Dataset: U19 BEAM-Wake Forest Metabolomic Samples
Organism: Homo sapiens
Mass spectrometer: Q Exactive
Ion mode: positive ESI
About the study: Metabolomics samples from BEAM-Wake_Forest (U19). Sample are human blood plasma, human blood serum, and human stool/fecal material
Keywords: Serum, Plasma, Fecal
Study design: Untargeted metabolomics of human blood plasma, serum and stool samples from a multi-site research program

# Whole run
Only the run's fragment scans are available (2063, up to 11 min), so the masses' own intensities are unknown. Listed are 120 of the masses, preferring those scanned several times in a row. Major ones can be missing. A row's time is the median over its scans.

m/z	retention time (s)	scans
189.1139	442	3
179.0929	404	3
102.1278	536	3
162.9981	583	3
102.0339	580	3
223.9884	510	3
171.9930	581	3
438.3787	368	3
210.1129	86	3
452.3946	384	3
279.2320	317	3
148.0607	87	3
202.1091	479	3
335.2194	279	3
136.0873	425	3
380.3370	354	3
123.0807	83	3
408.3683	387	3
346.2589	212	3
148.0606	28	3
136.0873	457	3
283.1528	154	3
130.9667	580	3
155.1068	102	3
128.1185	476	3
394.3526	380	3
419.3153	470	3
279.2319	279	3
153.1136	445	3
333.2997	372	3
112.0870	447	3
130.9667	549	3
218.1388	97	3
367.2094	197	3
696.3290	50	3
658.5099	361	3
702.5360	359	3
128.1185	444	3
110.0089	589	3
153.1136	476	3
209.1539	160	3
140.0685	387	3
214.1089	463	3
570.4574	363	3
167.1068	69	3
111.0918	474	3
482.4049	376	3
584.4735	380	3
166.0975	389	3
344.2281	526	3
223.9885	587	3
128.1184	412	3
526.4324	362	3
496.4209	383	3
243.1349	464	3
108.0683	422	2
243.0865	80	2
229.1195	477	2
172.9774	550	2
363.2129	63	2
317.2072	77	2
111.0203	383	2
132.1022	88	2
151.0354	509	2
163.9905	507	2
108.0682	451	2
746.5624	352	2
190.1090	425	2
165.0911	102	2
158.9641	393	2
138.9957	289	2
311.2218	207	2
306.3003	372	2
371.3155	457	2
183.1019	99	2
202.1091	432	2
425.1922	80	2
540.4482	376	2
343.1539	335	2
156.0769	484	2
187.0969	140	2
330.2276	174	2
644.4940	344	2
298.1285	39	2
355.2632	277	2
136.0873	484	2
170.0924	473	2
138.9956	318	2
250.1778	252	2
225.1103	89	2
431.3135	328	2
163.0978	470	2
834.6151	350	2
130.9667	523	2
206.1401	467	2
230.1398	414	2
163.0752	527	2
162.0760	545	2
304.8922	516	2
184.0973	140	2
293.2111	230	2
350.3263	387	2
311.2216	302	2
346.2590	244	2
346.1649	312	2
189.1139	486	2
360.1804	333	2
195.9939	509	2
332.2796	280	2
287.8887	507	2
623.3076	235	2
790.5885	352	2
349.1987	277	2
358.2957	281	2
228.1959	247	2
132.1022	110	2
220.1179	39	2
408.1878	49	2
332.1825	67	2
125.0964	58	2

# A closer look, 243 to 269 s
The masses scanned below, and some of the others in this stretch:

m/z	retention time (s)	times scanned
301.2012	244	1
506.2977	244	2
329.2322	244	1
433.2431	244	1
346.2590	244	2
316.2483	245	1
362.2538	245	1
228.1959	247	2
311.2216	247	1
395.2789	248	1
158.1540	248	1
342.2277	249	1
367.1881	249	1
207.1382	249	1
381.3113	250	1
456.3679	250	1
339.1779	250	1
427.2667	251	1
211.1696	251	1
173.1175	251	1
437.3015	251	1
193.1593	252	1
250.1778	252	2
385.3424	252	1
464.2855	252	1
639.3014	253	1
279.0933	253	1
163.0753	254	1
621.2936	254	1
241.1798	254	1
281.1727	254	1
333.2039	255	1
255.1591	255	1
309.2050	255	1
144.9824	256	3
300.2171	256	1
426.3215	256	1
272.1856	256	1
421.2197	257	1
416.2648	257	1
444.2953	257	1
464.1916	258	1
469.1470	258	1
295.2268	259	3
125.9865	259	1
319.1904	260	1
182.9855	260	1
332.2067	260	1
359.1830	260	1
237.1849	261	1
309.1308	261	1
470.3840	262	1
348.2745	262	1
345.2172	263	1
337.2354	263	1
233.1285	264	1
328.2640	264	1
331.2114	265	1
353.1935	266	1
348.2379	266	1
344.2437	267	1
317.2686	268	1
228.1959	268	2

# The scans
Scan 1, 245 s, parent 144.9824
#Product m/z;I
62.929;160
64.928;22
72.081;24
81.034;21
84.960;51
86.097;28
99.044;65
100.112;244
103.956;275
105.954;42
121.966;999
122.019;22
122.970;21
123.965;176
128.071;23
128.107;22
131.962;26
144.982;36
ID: Reads as inorganic or metal-containing ion. (p = 0.80)

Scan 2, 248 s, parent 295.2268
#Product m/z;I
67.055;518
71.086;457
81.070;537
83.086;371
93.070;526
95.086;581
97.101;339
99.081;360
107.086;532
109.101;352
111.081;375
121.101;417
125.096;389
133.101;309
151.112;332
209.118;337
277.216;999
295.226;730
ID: Likely formula C18H30O3 ([M+H]+, ion C18H31O3+). (p = 0.81). Class: Fatty Acyls.
Peaks:
67.055 = C5H7+
71.086 = C5H11+
81.070 = C6H9+
83.086 = C6H11+
93.070 = C7H9+
95.086 = C7H11+
97.101 = C7H13+ loss of C11H18O3
99.081 = C6H11O+ loss of C12H20O2
107.086 = C8H11+ loss of C10H20O3
109.101 = C8H13+ loss of C10H18O3
111.081 = C7H11O+ loss of C11H20O2
121.101 = C9H13+ loss of C9H18O3
125.096 = C8H13O+ loss of C10H18O2
133.101 = C10H13+ loss of C8H18O3
151.112 = C10H15O+ loss of C8H16O2
209.118 = C12H17O3+ loss of C6H14
277.216 = C18H29O2+ loss of H2O
295.226 = C18H31O3+ precursor

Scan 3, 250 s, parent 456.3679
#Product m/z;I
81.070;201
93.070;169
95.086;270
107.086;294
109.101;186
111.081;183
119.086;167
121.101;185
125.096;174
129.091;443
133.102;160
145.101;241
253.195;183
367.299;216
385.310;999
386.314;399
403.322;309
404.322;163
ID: [M+NH4]+ of C26H46O5; a weak lead is CC(O)C(O)CCC(C)C1CCC2C3C(O)CC4CC(O)CCC4(C)C3CC(O)C12C or something close to it. (p = 0.51). Class: Steroids and steroid derivatives.
Chance of each structure for C26H46O5 [M+NH4]+:
CC(O)C(O)CCC(C)C1CCC2C3C(O)CC4CC(O)CCC4(C)C3CC(O)C12C: 0.22
CC(CCC(O)CCO)C1CCC2C3C(O)CC4CC(O)CCC4(C)C3CC(O)C12C: 0.13
not listed: 0.65
Peaks:
81.070 = C6H9+
93.070 = C7H9+
95.086 = C7H11+
107.086 = C8H11+
109.101 = C8H13+
111.081 = C7H11O+
119.086 = C9H11+
121.101 = C9H13+
125.096 = C8H13O+
129.091 = C7H13O2+
133.102 = C10H13+
145.101 = C11H13+
385.310 = C26H41O2+
403.322 = C26H43O3+ loss of 2 H2O + NH3

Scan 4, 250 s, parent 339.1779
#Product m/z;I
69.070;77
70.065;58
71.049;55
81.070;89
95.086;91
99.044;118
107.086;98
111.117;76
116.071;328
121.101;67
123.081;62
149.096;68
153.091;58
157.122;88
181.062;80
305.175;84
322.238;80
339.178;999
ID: Small ions: 157.122 C9H17O2+, 153.091 C9H13O2+, 149.096 C10H13O+, 123.081 C8H11O+, 121.101 C9H13+, 116.071 C5H10NO2+, 111.117 C8H15+, 107.086 C8H11+, 99.044 C5H7O2+, 95.086 C7H11+, 81.070 C6H9+, 71.049 C4H7O+, 70.065 C4H8N+, 69.070 C5H9+. Commonly read as 70.065 (proline immonium), though other structures fit.

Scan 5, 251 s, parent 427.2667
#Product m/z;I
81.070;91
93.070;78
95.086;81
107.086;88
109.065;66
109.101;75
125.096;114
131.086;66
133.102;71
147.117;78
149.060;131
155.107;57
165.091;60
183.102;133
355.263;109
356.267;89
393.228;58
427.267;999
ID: Likely formula C21H40O7 ([M+Na]+, ion C21H40NaO7+). Another ion of the same compound would help confirm this. (p = 0.87).
Peaks:
81.070 = C6H9+
93.070 = C7H9+
95.086 = C7H11+
107.086 = C8H11+
109.065 = C7H9O+
109.101 = C8H13+
125.096 = C8H13O+
131.086 = C10H11+
133.102 = C10H13+
147.117 = C11H15+
149.060 = C9H9O2+
155.107 = C9H15O2+
165.091 = C10H13O2+
183.102 = C10H15O3+
427.267 = C21H40NaO7+ precursor

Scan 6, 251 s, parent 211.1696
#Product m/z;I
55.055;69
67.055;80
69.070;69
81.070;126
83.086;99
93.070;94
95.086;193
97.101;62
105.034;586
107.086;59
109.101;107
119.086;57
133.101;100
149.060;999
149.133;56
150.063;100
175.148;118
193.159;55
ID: Likely formula C13H22O2 ([M+H]+, ion C13H23O2+).

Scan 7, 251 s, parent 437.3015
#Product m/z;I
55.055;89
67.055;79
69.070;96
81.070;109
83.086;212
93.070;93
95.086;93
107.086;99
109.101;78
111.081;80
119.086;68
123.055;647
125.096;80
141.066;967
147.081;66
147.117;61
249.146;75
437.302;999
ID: Likely formula C24H40N2O5 ([M+H]+, ion C24H41N2O5+). (p = 0.73).
Peaks:
55.055 = C4H7+
67.055 = C5H7+
69.070 = C5H9+
81.070 = C6H9+
83.086 = C6H11+
93.070 = C7H9+
95.086 = C7H11+
107.086 = C8H11+
109.101 = C8H13+
111.081 = C7H11O+
119.086 = C9H11+
123.055 = C6H7N2O+
125.096 = C8H13O+
141.066 = C6H9N2O2+
147.081 = C10H11O+
147.117 = C11H15+
437.302 = C24H41N2O5+ precursor

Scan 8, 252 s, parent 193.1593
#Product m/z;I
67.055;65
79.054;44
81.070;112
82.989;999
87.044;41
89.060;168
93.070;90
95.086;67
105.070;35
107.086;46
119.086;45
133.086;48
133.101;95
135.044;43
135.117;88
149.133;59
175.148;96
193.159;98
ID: Comes out with scan 6, and the two masses fit one molecule, C13H22O2, as [M+H]+ there and [M+H-H2O]+ here. The ion is then C13H21O+.

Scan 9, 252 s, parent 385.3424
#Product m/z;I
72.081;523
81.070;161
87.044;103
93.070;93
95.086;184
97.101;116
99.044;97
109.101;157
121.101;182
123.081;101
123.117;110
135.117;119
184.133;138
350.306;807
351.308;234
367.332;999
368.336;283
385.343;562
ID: Likely formula C22H44N2O3 ([M+H]+, ion C22H45N2O3+). (p = 0.94).
Peaks:
72.081 = C4H10N+
81.070 = C6H9+
87.044 = C4H7O2+
93.070 = C7H9+
95.086 = C7H11+
97.101 = C7H13+
99.044 = C5H7O2+
109.101 = C8H13+
121.101 = C9H13+
123.081 = C8H11O+
123.117 = C9H15+
135.117 = C10H15+
184.133 = C10H18NO2+
350.306 = C22H40NO2+ loss of H2O + NH3
367.332 = C22H43N2O2+ loss of H2O
385.343 = C22H45N2O3+ precursor

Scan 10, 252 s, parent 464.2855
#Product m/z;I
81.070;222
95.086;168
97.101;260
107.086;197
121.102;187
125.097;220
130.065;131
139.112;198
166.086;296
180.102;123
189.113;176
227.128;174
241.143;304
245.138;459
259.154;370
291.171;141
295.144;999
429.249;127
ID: Ion formula probably C22H42NO9+. A better scan would help confirm this. (p = 0.86).
Peaks:
81.070 = C6H9+
95.086 = C7H11+
97.101 = C7H13+
107.086 = C8H11+
121.102 = C9H13+
125.097 = C8H13O+
139.112 = C9H15O+
166.086 = C9H12NO2+
180.102 = C10H14NO2+
189.113 = C9H17O4+
227.128 = C12H19O4+
241.143 = C13H21O4+
245.138 = C12H21O5+
259.154 = C13H23O5+
429.249 = C22H37O8+ loss of H2O + NH3

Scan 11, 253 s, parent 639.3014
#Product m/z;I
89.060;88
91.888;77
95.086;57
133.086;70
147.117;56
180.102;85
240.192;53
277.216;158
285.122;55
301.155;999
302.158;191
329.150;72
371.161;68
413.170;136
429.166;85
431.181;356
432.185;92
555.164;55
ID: Ion formula probably C33H43N4O9+. Another ion of the same compound would help confirm this. (p = 0.60).
Peaks:
95.086 = C7H11+
147.117 = C11H15+
180.102 = C10H14NO2+
277.216 = C18H29O2+
301.155 = C17H21N2O3+
329.150 = C18H21N2O4+
371.161 = C20H23N2O5+
413.170 = C22H25N2O6+
429.166 = C22H25N2O7+
431.181 = C22H27N2O7+

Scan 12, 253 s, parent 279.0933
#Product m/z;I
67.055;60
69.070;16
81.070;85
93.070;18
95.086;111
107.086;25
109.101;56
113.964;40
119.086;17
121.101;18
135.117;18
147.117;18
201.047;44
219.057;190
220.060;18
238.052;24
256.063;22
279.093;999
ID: Ion formula C18H16OP+; adduct and structure open.

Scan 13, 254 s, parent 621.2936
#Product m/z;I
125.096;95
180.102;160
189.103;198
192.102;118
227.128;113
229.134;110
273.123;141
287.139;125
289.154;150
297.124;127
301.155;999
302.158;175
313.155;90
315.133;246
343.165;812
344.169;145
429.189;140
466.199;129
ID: Likely formula C33H40N4O8 ([M+H]+, ion C33H41N4O8+). (p = 0.89).
Peaks:
125.096 = C8H13O+
180.102 = C10H14NO2+
189.103 = C11H13N2O+
192.102 = C11H14NO2+
227.128 = C12H19O4+
229.134 = C14H17N2O+
273.123 = C15H17N2O3+
287.139 = C16H19N2O3+
289.154 = C16H21N2O3+
297.124 = C17H17N2O3+
301.155 = C17H21N2O3+
313.155 = C18H21N2O3+
315.133 = C17H19N2O4+
343.165 = C19H23N2O4+
429.189 = C22H27N3O6+•
466.199 = C25H28N3O6+ loss of C8H13NO2

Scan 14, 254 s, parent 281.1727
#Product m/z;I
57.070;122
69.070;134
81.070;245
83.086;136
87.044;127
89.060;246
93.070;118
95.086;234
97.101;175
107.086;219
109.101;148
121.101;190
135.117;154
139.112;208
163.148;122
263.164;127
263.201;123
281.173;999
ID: Ion formula probably C14H26NaO4+. This spectrum alone may not be enough to confirm it. (p = 0.56).
Peaks:
57.070 = C4H9+
69.070 = C5H9+
81.070 = C6H9+
83.086 = C6H11+ loss of C8H15NaO4
87.044 = C4H7O2+ loss of C10H19NaO2
93.070 = C7H9+
95.086 = C7H11+ loss of C7H15NaO4
97.101 = C7H13+ loss of C7H13NaO4
107.086 = C8H11+
109.101 = C8H13+ loss of C6H13NaO4
121.101 = C9H13+
135.117 = C10H15+
139.112 = C9H15O+ loss of C5H11NaO3
163.148 = C12H19+
281.173 = C14H26NaO4+ precursor

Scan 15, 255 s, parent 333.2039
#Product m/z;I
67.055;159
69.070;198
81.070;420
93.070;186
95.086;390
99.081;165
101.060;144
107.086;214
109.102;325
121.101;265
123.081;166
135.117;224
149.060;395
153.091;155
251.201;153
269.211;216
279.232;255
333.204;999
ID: Ion formula probably C18H30NaO4+. (p = 0.56).
Peaks:
67.055 = C5H7+
69.070 = C5H9+
81.070 = C6H9+
93.070 = C7H9+
95.086 = C7H11+
99.081 = C6H11O+
101.060 = C5H9O2+
107.086 = C8H11+
109.102 = C8H13+
121.101 = C9H13+
123.081 = C8H11O+
135.117 = C10H15+ loss of C8H15NaO4
149.060 = C9H9O2+
153.091 = C9H13O2+ loss of C9H17NaO2
251.201 = C16H27O2+ loss of C2H3NaO2
269.211 = C16H29O3+ loss of C2HNaO
333.204 = C18H30NaO4+ precursor

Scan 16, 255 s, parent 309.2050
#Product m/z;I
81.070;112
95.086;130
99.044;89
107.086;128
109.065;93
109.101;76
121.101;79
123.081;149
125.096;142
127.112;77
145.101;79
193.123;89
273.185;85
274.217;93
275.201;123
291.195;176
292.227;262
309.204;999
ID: Mass differences fit H2O to 291.195, 2 H2O to 273.185. Small ions: 145.101 C11H13+, 127.112 C8H15O+, 125.096 C8H13O+, 123.081 C8H11O+, 121.101 C9H13+, 109.101 C8H13+, 109.065 C7H9O+, 107.086 C8H11+, 99.044 C5H7O2+, 95.086 C7H11+, 81.070 C6H9+.

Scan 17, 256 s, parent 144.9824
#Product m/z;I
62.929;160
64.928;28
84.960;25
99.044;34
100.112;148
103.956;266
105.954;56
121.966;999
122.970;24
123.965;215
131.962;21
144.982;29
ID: Reads as inorganic or metal-containing ion. (p = 0.80)

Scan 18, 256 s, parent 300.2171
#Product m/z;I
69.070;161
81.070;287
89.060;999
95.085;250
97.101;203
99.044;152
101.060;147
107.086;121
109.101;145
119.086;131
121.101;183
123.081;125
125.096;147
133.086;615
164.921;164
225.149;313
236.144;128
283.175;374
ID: Likely formula C16H26O4 ([M+NH4]+, ion C16H30NO4+). (p = 0.84).
Peaks:
69.070 = C5H9+
81.070 = C6H9+
95.085 = C7H11+
97.101 = C7H13+
99.044 = C5H7O2+
101.060 = C5H9O2+ loss of C11H21NO2
107.086 = C8H11+ loss of C8H19NO4
109.101 = C8H13+ loss of C8H17NO4
119.086 = C9H11+
121.101 = C9H13+ loss of C7H17NO4
123.081 = C8H11O+ loss of C8H19NO3
125.096 = C8H13O+ loss of C8H17NO3
225.149 = C13H21O3+ loss of C3H9NO

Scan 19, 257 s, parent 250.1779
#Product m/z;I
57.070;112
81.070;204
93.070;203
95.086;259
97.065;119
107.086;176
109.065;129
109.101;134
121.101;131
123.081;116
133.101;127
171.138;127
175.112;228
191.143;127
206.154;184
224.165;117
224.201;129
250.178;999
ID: [M+Na]+ of C13H25NO2; a weak lead is 13-aminotridec-8-enoic acid, NCCCCC=CCCCCCCC(=O)O or something close to it. (p = 0.58). Class: Fatty Acyls. Another ion of the same compound would help confirm this.
Peaks:
57.070 = C4H9+ loss of C9H16NNaO2
81.070 = C6H9+ loss of C7H16NNaO2
93.070 = C7H9+
95.086 = C7H11+ loss of C6H14NNaO2
97.065 = C6H9O+ loss of C7H16NNaO
107.086 = C8H11+
109.065 = C7H9O+
109.101 = C8H13+ loss of C5H12NNaO2
121.101 = C9H13+
123.081 = C8H11O+
133.101 = C10H13+
171.138 = C10H19O2+ loss of C3H6NNa
191.143 = C13H19O+
250.178 = C13H25NNaO2+ precursor

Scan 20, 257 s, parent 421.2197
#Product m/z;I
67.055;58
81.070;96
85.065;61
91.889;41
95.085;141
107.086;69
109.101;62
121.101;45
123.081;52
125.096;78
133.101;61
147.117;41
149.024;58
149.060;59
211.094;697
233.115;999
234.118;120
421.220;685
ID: Likely formula C21H34O7 ([M+Na]+, ion C21H34NaO7+). (p = 0.92).
Peaks:
67.055 = C5H7+
81.070 = C6H9+
85.065 = C5H9O+
95.085 = C7H11+
107.086 = C8H11+
109.101 = C8H13+
121.101 = C9H13+
123.081 = C8H11O+
125.096 = C8H13O+
133.101 = C10H13+
147.117 = C11H15+
149.024 = C8H5O3+
149.060 = C9H9O2+
211.094 = C9H16NaO4+
233.115 = C12H18NaO3+ loss of C9H16O4
421.220 = C21H34NaO7+ precursor

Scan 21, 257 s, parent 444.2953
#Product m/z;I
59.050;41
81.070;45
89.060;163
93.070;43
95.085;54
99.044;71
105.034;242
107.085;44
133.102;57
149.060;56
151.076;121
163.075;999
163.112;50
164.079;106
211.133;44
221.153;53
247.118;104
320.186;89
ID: Likely formula C23H38O7 ([M+NH4]+, ion C23H42NO7+). (p = 0.78).
Peaks:
59.050 = C3H7O+
81.070 = C6H9+
89.060 = C4H9O2+
93.070 = C7H9+
95.085 = C7H11+
99.044 = C5H7O2+
105.034 = C7H5O+
107.085 = C8H11+
133.102 = C10H13+
149.060 = C9H9O2+
151.076 = C9H11O2+
163.075 = C10H11O2+
163.112 = C11H15O+
211.133 = C12H19O3+
221.153 = C14H21O2+
247.118 = C11H19O6+ loss of C12H23NO

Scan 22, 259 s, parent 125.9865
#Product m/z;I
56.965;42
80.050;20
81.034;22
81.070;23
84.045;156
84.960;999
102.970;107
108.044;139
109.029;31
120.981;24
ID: Likely calcium adduct ion: CaC3H4NO2+. (p = 0.65)

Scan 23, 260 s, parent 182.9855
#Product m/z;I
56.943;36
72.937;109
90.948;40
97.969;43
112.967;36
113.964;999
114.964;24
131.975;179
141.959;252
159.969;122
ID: Reads as inorganic or metal-containing ion. (p = 0.80)

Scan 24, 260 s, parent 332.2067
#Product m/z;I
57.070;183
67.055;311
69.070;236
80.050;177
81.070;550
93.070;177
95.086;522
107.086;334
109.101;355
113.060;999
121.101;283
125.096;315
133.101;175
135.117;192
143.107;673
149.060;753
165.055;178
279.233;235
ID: Ion formula probably C16H30NO6+. A better scan would help confirm this. (p = 0.78).
Peaks:
57.070 = C4H9+
67.055 = C5H7+
69.070 = C5H9+
80.050 = C5H6N+
81.070 = C6H9+
93.070 = C7H9+
95.086 = C7H11+
107.086 = C8H11+
109.101 = C8H13+
113.060 = C6H9O2+
121.101 = C9H13+
125.096 = C8H13O+
133.101 = C10H13+
135.117 = C10H15+ loss of C6H15NO6
143.107 = C8H15O2+ loss of C8H15NO4
149.060 = C9H9O2+
165.055 = C9H9O3+

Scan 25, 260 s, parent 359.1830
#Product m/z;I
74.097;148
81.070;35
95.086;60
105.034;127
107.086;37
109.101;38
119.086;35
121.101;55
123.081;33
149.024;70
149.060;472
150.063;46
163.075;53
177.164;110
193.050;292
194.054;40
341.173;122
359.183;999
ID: Ion formula probably C19H28NaO5+. (p = 0.58).
Peaks:
81.070 = C6H9+
95.086 = C7H11+
105.034 = C7H5O+
107.086 = C8H11+
109.101 = C8H13+
119.086 = C9H11+
121.101 = C9H13+
123.081 = C8H11O+
149.024 = C8H5O3+
149.060 = C9H9O2+
163.075 = C10H11O2+ loss of C9H17NaO3
177.164 = C13H21+ loss of C6H7NaO5
193.050 = C10H9O4+ loss of C9H19NaO
341.173 = C19H26NaO4+ loss of H2O
359.183 = C19H28NaO5+ precursor

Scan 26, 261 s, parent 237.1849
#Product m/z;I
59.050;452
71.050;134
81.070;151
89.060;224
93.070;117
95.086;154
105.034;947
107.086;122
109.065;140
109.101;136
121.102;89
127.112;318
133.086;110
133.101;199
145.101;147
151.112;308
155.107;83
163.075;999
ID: Likely formula C15H24O2 ([M+H]+, ion C15H25O2+). (p = 0.95).
Peaks:
59.050 = C3H7O+ loss of C12H18O
71.050 = C4H7O+ loss of C11H18O
81.070 = C6H9+ loss of C9H16O2
93.070 = C7H9+ loss of C8H16O2
95.086 = C7H11+ loss of C8H14O2
105.034 = C7H5O+
107.086 = C8H11+ loss of C7H14O2
109.065 = C7H9O+ loss of C8H16O
109.101 = C8H13+ loss of C7H12O2
121.102 = C9H13+ loss of C6H12O2
127.112 = C8H15O+ loss of C7H10O
133.101 = C10H13+ loss of C5H12O2
151.112 = C10H15O+ loss of C5H10O
155.107 = C9H15O2+ loss of C6H10

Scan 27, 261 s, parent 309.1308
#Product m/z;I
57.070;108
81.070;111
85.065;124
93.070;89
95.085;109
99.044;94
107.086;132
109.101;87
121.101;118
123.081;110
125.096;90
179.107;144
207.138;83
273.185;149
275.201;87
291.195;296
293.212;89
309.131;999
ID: Ion formula probably C14H22NaO6+. (p = 0.56).
Peaks:
57.070 = C4H9+
81.070 = C6H9+
85.065 = C5H9O+
93.070 = C7H9+
95.085 = C7H11+
99.044 = C5H7O2+
107.086 = C8H11+
109.101 = C8H13+
121.101 = C9H13+ loss of C5H9NaO6
123.081 = C8H11O+ loss of C6H11NaO5
125.096 = C8H13O+ loss of C6H9NaO5
179.107 = C11H15O2+ loss of C3H7NaO4
207.138 = C13H19O2+ loss of CH3NaO4
309.131 = C14H22NaO6+ precursor

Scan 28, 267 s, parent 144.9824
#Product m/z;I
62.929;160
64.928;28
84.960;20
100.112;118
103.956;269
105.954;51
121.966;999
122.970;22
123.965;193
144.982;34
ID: Reads as inorganic or metal-containing ion. (p = 0.80)

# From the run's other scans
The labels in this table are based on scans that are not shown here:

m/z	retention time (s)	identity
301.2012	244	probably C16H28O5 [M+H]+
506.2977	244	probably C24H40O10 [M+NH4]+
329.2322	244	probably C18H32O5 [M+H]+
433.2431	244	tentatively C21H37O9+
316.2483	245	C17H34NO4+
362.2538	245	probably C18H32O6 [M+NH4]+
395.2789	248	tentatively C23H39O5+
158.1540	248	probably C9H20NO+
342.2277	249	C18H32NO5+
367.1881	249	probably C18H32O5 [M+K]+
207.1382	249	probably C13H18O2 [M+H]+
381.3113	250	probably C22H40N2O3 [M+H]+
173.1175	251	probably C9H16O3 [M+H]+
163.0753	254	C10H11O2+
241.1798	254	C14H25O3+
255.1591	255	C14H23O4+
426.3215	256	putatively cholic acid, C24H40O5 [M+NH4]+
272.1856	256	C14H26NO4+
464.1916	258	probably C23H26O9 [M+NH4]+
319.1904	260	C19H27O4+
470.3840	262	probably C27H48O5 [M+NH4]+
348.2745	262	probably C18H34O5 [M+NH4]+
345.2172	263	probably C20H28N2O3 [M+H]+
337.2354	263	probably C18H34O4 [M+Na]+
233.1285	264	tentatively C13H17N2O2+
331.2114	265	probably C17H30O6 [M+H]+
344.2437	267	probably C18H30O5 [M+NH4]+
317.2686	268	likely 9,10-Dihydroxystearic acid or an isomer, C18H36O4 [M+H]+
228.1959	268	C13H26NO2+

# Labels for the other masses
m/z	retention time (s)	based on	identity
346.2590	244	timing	probably [M+NH4]+ of the molecule that gives 329.2322 (C18H32O5)
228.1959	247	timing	probably [M+NH4]+ of the molecule that gives 211.1696 (C13H22O2)
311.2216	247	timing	probably [M+H-H2O]+ of the molecule that gives 329.2322 (C18H32O5)
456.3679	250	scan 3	tentatively CC(O)C(O)CCC(C)C1CCC2C3C(O)CC4CC(O)CCC4(C)C3CC(O)C12C or an isomer, C26H46O5 [M+NH4]+
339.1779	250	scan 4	unknown
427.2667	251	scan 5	probably C21H40O7 [M+Na]+
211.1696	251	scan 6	probably C13H22O2 [M+H]+
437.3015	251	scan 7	probably C24H40N2O5 [M+H]+
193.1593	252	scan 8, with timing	probably [M+H-H2O]+ of the molecule that gives 211.1696 (C13H22O2)
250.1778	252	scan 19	tentatively 13-aminotridec-8-enoic acid or an isomer, C13H25NO2 [M+Na]+
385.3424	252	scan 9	probably C22H44N2O3 [M+H]+
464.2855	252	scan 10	tentatively C22H42NO9+
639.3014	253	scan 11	tentatively C33H43N4O9+
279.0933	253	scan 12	probably C18H16OP+
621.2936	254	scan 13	probably C33H40N4O8 [M+H]+
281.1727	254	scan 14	tentatively C14H26NaO4+
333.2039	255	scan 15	tentatively C18H30NaO4+
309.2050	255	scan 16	unknown
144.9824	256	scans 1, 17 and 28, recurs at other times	probably an inorganic or metal-containing ion (perhaps background, or a peak's tail)
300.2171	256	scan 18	probably C16H26O4 [M+NH4]+
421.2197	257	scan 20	probably C21H34O7 [M+Na]+
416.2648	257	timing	probably [M+NH4]+ of the molecule that gives 421.2197 (C21H34O7)
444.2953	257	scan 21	probably C23H38O7 [M+NH4]+
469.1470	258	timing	probably [M+Na]+ of the molecule that gives 464.1916 (C23H26O9)
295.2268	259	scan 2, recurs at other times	probably C18H30O3 [M+H]+ (perhaps background, or a peak's tail)
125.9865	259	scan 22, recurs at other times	probably a calcium adduct ion (perhaps background, or a peak's tail)
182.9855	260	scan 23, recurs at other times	probably an inorganic or metal-containing ion (perhaps background, or a peak's tail)
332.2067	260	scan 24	tentatively C16H30NO6+
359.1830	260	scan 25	tentatively C19H28NaO5+
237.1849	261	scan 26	probably C15H24O2 [M+H]+
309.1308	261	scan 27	tentatively C14H22NaO6+
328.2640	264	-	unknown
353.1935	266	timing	probably [M+Na]+ of the molecule that gives 331.2114 (C17H30O6)
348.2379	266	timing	probably [M+NH4]+ of the molecule that gives 331.2114 (C17H30O6)

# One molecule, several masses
- At 244 s, 3 masses probably come from one molecule, C18H32O5: 329.2322 [M+H]+, 346.2590 [M+NH4]+ and 311.2216 [M+H-H2O]+.
- At 251 s, 3 masses probably come from one molecule, C13H22O2: 211.1696 [M+H]+, 228.1959 [M+NH4]+ and 193.1593 [M+H-H2O]+.
- At 257 s, 2 masses probably come from one molecule, C21H34O7: 421.2197 [M+Na]+ and 416.2648 [M+NH4]+.
- At 258 s, 2 masses probably come from one molecule, C23H26O9: 464.1916 [M+NH4]+ and 469.1470 [M+Na]+.
- At 265 s, 3 masses probably come from one molecule, C17H30O6: 331.2114 [M+H]+, 353.1935 [M+Na]+ and 348.2379 [M+NH4]+.